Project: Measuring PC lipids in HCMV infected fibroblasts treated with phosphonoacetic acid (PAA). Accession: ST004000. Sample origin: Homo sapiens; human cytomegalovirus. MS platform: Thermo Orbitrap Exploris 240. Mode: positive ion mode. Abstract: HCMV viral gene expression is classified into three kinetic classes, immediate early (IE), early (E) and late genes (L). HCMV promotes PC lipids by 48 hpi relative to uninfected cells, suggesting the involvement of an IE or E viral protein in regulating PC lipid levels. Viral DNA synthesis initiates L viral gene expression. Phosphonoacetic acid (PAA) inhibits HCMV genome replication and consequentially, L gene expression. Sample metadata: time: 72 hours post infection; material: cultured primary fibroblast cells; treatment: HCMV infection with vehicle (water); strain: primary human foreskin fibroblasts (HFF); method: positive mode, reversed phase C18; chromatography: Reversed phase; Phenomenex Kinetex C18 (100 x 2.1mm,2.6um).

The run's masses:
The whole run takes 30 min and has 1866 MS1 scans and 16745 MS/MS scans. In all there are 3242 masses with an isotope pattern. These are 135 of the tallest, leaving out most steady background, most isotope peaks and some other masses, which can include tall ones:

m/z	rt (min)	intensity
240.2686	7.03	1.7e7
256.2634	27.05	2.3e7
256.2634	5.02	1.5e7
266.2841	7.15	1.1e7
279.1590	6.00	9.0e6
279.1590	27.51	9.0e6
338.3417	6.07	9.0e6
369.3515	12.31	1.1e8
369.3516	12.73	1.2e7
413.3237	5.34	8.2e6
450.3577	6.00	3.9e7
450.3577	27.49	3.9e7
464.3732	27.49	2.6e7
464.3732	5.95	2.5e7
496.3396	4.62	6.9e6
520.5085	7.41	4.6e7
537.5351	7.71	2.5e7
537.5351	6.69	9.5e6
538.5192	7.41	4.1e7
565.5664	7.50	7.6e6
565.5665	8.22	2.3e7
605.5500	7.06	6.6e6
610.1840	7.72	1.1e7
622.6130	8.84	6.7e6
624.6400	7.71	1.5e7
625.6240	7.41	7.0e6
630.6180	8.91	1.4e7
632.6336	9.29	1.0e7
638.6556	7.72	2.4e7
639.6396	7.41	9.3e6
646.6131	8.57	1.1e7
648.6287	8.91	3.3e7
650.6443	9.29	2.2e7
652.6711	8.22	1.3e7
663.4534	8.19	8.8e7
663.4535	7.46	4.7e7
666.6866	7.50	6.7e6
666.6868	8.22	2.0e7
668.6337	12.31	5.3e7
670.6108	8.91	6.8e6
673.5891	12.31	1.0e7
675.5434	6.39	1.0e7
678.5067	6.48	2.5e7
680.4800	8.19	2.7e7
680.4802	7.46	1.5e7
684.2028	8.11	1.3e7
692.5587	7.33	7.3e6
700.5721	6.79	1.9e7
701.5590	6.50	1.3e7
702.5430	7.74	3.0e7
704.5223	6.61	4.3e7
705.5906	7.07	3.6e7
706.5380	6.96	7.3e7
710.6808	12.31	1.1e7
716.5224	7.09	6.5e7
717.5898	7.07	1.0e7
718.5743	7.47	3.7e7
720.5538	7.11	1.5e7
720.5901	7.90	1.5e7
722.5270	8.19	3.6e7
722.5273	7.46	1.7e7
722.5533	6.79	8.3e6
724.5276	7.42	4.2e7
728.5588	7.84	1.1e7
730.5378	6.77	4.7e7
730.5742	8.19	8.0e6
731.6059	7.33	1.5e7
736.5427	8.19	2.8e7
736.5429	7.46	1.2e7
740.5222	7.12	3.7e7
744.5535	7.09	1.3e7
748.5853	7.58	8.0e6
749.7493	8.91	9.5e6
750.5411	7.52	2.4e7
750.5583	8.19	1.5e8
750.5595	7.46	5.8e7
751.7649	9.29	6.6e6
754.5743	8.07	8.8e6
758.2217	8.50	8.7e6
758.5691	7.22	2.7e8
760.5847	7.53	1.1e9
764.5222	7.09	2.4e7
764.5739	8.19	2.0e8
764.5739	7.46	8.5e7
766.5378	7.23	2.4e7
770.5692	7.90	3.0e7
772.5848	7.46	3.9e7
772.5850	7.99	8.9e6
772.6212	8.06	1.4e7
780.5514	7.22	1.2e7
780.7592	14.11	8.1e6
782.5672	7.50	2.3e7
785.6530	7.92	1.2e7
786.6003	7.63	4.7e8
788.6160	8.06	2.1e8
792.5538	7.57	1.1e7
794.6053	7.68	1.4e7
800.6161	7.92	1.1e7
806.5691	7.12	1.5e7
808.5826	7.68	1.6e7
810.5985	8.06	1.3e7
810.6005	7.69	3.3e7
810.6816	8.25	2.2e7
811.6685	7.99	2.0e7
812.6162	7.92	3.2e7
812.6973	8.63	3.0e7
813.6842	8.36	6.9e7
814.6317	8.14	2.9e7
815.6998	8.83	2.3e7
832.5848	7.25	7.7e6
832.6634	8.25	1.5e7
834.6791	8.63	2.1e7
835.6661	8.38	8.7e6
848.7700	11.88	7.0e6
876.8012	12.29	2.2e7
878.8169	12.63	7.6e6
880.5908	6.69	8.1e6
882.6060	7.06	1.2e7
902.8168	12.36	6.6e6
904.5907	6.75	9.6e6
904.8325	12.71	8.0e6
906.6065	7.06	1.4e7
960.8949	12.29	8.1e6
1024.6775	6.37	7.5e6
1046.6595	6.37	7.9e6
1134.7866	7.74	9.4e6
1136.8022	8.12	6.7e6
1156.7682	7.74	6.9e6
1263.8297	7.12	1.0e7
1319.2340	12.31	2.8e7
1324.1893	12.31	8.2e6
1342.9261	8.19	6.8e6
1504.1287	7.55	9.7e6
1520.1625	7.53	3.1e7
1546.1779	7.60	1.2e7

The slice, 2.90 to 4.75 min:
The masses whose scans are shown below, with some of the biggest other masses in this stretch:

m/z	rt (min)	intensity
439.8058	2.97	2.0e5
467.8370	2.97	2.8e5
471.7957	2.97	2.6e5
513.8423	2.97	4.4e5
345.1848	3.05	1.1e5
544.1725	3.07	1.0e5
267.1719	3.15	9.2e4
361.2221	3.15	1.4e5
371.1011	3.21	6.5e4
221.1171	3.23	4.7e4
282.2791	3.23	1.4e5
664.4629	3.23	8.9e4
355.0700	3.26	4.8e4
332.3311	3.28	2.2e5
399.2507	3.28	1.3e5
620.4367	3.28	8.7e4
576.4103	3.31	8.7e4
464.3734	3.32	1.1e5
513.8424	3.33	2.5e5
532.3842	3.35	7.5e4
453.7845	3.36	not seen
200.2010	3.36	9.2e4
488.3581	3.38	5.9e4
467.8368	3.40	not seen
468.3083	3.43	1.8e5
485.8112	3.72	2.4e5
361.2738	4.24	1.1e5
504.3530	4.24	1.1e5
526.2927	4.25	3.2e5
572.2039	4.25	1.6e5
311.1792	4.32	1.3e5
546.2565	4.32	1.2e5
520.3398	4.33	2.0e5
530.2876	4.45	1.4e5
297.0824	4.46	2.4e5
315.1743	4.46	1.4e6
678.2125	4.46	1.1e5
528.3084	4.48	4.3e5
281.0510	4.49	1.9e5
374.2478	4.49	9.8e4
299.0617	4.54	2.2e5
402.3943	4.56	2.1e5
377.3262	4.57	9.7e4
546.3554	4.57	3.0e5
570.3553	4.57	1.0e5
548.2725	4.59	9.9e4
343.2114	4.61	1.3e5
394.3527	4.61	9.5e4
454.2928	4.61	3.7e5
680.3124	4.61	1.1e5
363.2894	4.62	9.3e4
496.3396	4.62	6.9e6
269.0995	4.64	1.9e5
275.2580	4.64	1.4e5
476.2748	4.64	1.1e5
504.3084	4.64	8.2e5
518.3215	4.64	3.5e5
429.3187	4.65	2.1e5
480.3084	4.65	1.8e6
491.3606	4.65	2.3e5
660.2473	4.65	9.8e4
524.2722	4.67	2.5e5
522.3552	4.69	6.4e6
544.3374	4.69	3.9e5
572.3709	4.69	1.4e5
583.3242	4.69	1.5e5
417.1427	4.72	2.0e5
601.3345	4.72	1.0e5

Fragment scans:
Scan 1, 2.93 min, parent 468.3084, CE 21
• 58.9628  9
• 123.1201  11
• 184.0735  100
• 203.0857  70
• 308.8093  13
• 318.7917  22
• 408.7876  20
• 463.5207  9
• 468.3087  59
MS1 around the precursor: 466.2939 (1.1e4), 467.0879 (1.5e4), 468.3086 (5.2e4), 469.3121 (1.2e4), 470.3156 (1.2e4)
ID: Composition C22H47NO7P+; not identified further. This scan alone may not settle the call.

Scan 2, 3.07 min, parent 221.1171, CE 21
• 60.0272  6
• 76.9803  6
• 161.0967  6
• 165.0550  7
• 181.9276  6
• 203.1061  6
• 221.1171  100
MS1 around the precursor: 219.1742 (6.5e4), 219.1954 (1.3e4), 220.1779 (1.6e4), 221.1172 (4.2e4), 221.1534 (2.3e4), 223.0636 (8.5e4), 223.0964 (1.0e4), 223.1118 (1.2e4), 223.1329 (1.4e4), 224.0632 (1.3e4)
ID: Composition C13H17O3+; not identified further.
Chance of each structure for C13H16O3 [M+H]+:
  14% 1-(4-Hydroxy-2,2-dimethylchroman-6-yl)ethanone, CC(=O)c1ccc2c(c1)C(O)CC(C)(C)O2
  4% 6-hydroxy-2,2,7,8-tetramethyl-3H-chromen-4-one, Cc1c(O)cc2c(c1C)OC(C)(C)CC2=O
  82% none of these
Peaks:
  161.0967 C11H13O+ (loss of C2H4O2)
  165.0550 C9H9O3+ (loss of C4H8)
  203.1061 C13H15O2+ (loss of H2O)
  221.1171 C13H17O3+ (precursor)

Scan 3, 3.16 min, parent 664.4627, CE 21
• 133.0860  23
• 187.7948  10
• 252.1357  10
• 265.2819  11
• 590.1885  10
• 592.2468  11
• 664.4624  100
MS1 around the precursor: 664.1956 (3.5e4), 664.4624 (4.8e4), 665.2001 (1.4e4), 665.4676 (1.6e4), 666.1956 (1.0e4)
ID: Composition C34H66NO11+; not identified further. This scan alone may not settle the call.

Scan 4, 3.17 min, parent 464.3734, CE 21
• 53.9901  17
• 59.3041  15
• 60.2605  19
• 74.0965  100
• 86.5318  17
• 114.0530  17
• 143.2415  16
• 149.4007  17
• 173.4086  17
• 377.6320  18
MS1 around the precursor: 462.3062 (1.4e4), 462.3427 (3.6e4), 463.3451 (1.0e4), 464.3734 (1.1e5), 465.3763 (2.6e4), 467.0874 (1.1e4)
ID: Tentative composition C28H50NO4+. Some main peaks are unassigned, so the spectrum may be mixed.

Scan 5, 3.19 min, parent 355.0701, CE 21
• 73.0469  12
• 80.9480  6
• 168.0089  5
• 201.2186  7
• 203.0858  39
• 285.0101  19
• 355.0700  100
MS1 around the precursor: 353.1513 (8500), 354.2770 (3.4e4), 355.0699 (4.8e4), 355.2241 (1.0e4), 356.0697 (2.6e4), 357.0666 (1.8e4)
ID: Likely siloxane background ion.

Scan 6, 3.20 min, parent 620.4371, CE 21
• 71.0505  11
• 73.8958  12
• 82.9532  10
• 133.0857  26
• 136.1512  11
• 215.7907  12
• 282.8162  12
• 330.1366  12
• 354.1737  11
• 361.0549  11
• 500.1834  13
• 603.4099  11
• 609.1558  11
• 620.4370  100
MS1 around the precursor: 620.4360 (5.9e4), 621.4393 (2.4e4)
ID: Tentative composition C32H62NO10+. This scan alone may not settle the call.

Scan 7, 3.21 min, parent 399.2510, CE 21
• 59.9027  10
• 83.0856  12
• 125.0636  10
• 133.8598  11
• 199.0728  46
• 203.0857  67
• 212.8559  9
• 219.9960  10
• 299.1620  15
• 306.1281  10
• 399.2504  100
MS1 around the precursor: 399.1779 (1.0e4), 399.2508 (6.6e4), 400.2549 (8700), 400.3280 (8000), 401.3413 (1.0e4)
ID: Tentative composition C18H40O7P+.

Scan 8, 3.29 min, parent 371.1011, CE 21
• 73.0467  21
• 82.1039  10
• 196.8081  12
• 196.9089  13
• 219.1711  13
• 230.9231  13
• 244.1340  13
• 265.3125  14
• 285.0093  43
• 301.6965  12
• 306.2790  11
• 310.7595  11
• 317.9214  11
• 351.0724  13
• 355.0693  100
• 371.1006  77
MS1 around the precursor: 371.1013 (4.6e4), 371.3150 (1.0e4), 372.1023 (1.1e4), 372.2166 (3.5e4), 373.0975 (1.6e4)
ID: Likely siloxane background ion. This scan alone may not settle the call.

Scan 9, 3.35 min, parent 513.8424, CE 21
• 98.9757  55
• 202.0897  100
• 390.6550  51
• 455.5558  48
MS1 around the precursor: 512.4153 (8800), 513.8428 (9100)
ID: Likely inorganic or metal-containing ion.

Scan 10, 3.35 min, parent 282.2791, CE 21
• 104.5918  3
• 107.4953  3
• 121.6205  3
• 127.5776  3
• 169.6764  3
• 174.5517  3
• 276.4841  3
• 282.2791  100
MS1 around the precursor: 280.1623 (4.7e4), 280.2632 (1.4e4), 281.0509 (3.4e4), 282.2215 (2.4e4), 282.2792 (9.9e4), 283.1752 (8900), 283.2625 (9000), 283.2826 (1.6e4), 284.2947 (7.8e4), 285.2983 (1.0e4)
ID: Composition C18H36NO+; not identified further. This scan alone may not settle the call.

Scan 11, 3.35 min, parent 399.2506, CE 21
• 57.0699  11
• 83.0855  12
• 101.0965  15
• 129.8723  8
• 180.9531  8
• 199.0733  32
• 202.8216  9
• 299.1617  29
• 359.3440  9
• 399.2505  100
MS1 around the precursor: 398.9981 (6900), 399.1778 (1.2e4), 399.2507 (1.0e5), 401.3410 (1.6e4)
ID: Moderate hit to Tri(butoxyethyl)phosphate, C(C)CCOCCOP(=O)(OCCOCCCC)OCCOCCCC; C18H39O7P as [M+H]+. The formula is firmer than the structure.
Peaks:
  57.0699 C4H9+
  83.0855 C6H11+
  101.0965 C6H13O+
  199.0733 C6H16O5P+
  299.1617 C12H28O6P+
  399.2505 C18H40O7P+ (precursor)

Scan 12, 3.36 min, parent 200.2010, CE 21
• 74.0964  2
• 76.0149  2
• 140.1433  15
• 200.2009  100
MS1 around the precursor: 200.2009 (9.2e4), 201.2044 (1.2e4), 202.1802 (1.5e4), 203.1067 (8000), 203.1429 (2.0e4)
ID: Composition C12H26NO+; not identified further.
Peaks:
  74.0964 C4H12N+
  140.1433 C9H18N+ (loss of C3H8O)
  200.2009 C12H26NO+ (precursor)

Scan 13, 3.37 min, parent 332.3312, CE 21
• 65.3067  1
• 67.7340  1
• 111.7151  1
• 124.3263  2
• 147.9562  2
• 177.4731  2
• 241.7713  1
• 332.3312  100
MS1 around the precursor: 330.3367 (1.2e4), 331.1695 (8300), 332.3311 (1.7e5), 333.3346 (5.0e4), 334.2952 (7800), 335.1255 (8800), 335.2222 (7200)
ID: Tentative composition C23H42N+. This scan alone may not settle the call.

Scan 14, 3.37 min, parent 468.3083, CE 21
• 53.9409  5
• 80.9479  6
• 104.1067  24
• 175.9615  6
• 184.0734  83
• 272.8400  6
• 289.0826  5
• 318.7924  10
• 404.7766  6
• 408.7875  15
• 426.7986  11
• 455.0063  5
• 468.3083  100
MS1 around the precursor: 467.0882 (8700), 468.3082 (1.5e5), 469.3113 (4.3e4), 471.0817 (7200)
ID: Level 3: LPC 14:0 | C22H46NO7P | [M+H]+.
Peaks:
  104.1067 C5H14NO+
  184.0734 C5H15NO4P+
  468.3083 C22H47NO7P+ (precursor)

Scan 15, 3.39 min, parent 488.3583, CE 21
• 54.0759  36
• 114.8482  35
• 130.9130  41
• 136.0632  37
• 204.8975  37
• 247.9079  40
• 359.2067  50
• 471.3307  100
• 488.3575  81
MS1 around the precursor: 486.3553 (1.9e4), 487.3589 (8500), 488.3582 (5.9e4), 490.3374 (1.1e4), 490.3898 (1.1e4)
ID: Tentative composition C26H50NO7+. This scan alone may not settle the call.

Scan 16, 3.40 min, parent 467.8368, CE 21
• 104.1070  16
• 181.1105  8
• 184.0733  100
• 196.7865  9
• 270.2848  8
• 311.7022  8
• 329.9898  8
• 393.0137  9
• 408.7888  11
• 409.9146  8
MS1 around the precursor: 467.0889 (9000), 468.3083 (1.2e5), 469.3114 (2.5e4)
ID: Likely inorganic or metal-containing ion. This scan alone may not settle the call.

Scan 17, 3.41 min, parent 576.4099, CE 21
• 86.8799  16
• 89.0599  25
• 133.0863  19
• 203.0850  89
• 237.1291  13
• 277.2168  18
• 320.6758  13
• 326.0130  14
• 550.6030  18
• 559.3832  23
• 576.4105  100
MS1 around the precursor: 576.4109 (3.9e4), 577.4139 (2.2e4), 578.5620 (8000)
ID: C30H58NO9+; most likely C30H54O9 as [M+NH4]+. No structure assigned. This scan alone may not settle the call.
Chance of each structure for C30H54O9 [M+NH4]+:
  44% Anapoe-X-114, CC(C)(C)CC(C)(C)c1ccc(OCCOCCOCCOCCOCCOCCOCCOCCO)cc1
  56% none of these
Peaks:
  89.0599 C4H9O2+
  133.0863 C6H13O3+
  203.0850 C16H11+
  277.2168 C18H29O2+
  559.3832 C30H55O9+ (loss of NH3)
  576.4105 C30H58NO9+ (precursor)

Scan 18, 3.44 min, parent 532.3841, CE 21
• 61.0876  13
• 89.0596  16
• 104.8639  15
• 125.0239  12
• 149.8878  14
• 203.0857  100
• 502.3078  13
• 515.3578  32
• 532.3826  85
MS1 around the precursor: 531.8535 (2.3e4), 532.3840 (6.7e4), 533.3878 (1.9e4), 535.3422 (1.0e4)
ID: Tentative composition C28H54NO8+. This scan alone may not settle the call.
Chance of each structure for C28H50O8 [M+NH4]+:
  30% CC(C)(C)CC(C)(C)c1ccc(OCCOCCOCCOCCOCCOCCOCCO)cc1
  70% none of these
Peaks:
  125.0239 C6H5O3+
  203.0857 C16H11+
  515.3578 C28H51O8+ (loss of NH3)
  532.3826 C28H54NO8+ (precursor)

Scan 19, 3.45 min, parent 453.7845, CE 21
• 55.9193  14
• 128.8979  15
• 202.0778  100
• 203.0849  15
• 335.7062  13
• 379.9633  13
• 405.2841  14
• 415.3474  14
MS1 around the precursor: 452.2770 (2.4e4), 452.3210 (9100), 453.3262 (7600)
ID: Likely inorganic or metal-containing ion. This scan alone may not settle the call.

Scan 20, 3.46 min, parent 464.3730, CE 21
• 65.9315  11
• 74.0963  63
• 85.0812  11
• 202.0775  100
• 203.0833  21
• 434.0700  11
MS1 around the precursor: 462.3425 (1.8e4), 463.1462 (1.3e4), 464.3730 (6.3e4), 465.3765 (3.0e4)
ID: Tentative composition C28H50NO4+. This scan alone may not settle the call.

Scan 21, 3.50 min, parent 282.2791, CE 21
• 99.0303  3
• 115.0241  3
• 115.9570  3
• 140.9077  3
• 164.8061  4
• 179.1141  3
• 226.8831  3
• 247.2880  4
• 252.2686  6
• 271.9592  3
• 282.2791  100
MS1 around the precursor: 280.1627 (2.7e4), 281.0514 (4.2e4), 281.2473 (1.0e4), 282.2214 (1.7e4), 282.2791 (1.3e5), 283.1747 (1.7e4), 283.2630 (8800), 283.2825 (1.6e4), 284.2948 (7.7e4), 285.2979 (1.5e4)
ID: Tentative composition C18H36NO+.

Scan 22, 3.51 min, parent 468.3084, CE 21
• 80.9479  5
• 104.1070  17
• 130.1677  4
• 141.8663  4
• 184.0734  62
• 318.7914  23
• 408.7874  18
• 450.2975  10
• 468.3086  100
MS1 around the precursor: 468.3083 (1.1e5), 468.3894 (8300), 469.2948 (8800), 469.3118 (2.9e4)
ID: Fragments are those of a lysophosphatidylcholine. Mass fits LPC 14:0, C22H46NO7P, as [M+H]+.
Peaks:
  104.1070 C5H14NO+
  184.0734 C5H15NO4P+
  450.2975 C22H45NO6P+ (loss of H2O)
  468.3086 C22H47NO7P+ (precursor)

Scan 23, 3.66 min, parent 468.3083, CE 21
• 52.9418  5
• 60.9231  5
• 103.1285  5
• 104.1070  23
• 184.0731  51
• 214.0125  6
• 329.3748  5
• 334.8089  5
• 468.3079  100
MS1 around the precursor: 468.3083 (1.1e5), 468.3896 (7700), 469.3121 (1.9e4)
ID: Lipid: LPC 14:0 (C22H46NO7P, [M+H]+).
Peaks:
  104.1070 C5H14NO+
  184.0731 C5H15NO4P+
  468.3079 C22H47NO7P+ (precursor)

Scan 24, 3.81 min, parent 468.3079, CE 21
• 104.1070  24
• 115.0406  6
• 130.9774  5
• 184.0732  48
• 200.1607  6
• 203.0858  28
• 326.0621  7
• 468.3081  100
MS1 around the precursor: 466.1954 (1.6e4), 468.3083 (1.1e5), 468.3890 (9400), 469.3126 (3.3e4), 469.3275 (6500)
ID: LPC 14:0, C22H46NO7P, [M+H]+; lysophosphatidylcholine by its class-specific fragments. Branching and the place of the chain on the backbone are not determined.
Peaks:
  104.1070 C5H14NO+
  130.9774 C3H2NO3P+•
  184.0732 C5H15NO4P+
  468.3081 C22H47NO7P+ (precursor)

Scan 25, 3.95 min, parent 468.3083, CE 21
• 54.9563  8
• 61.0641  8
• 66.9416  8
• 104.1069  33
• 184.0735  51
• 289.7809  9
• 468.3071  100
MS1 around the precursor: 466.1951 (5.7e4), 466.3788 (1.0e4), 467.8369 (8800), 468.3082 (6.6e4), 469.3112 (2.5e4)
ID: Lipid: LPC 14:0 (C22H46NO7P, [M+H]+). Branching and the place of the chain on the backbone are not determined.
Peaks:
  61.0641 C3H9O+
  104.1069 C5H14NO+
  184.0735 C5H15NO4P+
  468.3071 C22H47NO7P+ (precursor)

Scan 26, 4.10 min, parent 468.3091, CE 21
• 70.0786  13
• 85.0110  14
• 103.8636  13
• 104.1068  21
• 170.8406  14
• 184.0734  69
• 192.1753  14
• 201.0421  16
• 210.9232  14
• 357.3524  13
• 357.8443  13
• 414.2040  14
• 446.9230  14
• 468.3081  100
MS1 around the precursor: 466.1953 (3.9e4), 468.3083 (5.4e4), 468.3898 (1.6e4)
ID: LPC 14:0, C22H46NO7P, [M+H]+; lysophosphatidylcholine by its class-specific fragments.
Peaks:
  104.1068 C5H14NO+
  184.0734 C5H15NO4P+
  192.1753 C13H22N+
  468.3081 C22H47NO7P+ (precursor)

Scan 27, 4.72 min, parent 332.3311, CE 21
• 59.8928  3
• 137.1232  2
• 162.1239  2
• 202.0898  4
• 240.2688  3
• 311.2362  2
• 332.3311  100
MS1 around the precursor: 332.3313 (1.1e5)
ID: Tentative composition C23H42N+.

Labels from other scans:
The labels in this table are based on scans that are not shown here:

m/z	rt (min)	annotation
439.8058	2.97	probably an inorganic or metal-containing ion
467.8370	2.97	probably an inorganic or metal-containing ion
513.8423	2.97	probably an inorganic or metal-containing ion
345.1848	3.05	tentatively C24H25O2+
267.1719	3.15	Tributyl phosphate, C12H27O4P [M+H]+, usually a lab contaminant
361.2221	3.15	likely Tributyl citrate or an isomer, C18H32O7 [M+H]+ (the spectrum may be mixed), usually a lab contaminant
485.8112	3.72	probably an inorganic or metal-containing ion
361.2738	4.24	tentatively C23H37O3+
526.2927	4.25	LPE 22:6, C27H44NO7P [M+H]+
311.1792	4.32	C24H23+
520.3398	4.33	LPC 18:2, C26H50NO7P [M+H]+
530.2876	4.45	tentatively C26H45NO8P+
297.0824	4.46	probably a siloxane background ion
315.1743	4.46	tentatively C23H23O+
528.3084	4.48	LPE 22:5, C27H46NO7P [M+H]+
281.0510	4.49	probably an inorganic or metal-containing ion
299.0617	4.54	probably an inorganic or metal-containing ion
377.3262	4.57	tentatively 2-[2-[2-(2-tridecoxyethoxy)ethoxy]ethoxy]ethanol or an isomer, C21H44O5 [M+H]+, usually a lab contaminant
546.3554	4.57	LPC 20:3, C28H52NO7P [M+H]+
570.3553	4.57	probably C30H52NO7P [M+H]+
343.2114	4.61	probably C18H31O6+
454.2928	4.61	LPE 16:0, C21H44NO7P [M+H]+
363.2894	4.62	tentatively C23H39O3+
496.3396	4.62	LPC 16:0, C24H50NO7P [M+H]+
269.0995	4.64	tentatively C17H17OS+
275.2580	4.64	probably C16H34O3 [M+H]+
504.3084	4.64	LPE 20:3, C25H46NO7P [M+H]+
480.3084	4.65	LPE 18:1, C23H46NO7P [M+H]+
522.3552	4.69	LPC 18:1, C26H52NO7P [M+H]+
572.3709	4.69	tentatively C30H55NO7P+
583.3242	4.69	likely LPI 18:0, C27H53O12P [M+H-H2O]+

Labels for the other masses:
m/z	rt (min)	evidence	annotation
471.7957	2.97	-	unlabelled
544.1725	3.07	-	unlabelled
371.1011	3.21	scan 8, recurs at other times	probably a siloxane background ion (perhaps background, or a peak's tail)
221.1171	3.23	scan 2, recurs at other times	C13H17O3+ (perhaps background, or a peak's tail)
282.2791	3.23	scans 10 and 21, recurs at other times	probably C18H36NO+ (perhaps background, or a peak's tail)
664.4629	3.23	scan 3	probably C34H66NO11+
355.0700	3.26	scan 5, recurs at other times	probably a siloxane background ion (perhaps background, or a peak's tail)
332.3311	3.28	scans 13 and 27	tentatively C23H42N+
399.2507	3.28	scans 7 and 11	tentatively Tri(butoxyethyl)phosphate or an isomer, C18H39O7P [M+H]+, usually a lab contaminant
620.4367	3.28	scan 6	tentatively C32H62NO10+
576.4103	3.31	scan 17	probably C30H54O9 [M+NH4]+
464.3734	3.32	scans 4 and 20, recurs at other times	tentatively C28H50NO4+ (the spectrum may be mixed) (perhaps background, or a peak's tail)
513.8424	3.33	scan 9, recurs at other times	probably an inorganic or metal-containing ion (perhaps background, or a peak's tail)
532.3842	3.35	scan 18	tentatively C28H54NO8+
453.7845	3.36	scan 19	probably an inorganic or metal-containing ion (not in the survey scan, so doubtful)
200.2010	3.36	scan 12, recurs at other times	C12H26NO+ (perhaps background, or a peak's tail)
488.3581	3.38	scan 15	tentatively C26H50NO7+
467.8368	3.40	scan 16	probably an inorganic or metal-containing ion (not in the survey scan, so doubtful)
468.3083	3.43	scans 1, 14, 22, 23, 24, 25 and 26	LPC 14:0, C22H46NO7P [M+H]+
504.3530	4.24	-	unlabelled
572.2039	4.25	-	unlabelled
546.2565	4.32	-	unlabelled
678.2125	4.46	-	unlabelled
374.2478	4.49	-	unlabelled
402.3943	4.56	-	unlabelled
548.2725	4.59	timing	probably [M+2Na-H]+ of the molecule that gives 504.3084 (LPE 20:3)
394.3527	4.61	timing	probably [M+NH4]+ of the molecule that gives 377.3262 (C21H44O5), usually a lab contaminant
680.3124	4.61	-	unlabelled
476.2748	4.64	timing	probably [M+Na]+ of the molecule that gives 454.2928 (LPE 16:0)
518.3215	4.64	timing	probably [M+Na]+ of the molecule that gives 496.3396 (LPC 16:0)
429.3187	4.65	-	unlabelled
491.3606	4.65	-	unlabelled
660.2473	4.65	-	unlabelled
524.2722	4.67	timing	probably [M+2Na-H]+ of the molecule that gives 480.3084 (LPE 18:1)
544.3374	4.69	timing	probably [M+Na]+ of the molecule that gives 522.3552 (LPC 18:1)
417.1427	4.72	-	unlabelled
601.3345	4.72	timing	probably [M+H]+ of the molecule that gives 583.3242 (likely LPI 18:0)

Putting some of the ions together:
- At 4.57 min, 2 masses probably come from one molecule, tentatively 2-[2-[2-(2-tridecoxyethoxy)ethoxy]ethoxy]ethanol or an isomer (C21H44O5), usually a lab contaminant: 377.3262 [M+H]+ and 394.3527 [M+NH4]+.
- At 4.61 min, 2 masses probably come from one molecule, LPE 16:0 (C21H44NO7P): 454.2928 [M+H]+ and 476.2748 [M+Na]+.
- At 4.62 min, 2 masses probably come from one molecule, LPC 16:0 (C24H50NO7P): 496.3396 [M+H]+ and 518.3215 [M+Na]+.
- At 4.64 min, 2 masses probably come from one molecule, LPE 20:3 (C25H46NO7P): 504.3084 [M+H]+ and 548.2725 [M+2Na-H]+.
- At 4.65 min, 2 masses probably come from one molecule, LPE 18:1 (C23H46NO7P): 480.3084 [M+H]+ and 524.2722 [M+2Na-H]+.
- At 4.69 min, 2 masses probably come from one molecule, LPC 18:1 (C26H52NO7P): 522.3552 [M+H]+ and 544.3374 [M+Na]+.
- At 4.69 min, 2 masses probably come from one molecule, likely LPI 18:0 (C27H53O12P): 583.3242 [M+H-H2O]+ and 601.3345 [M+H]+.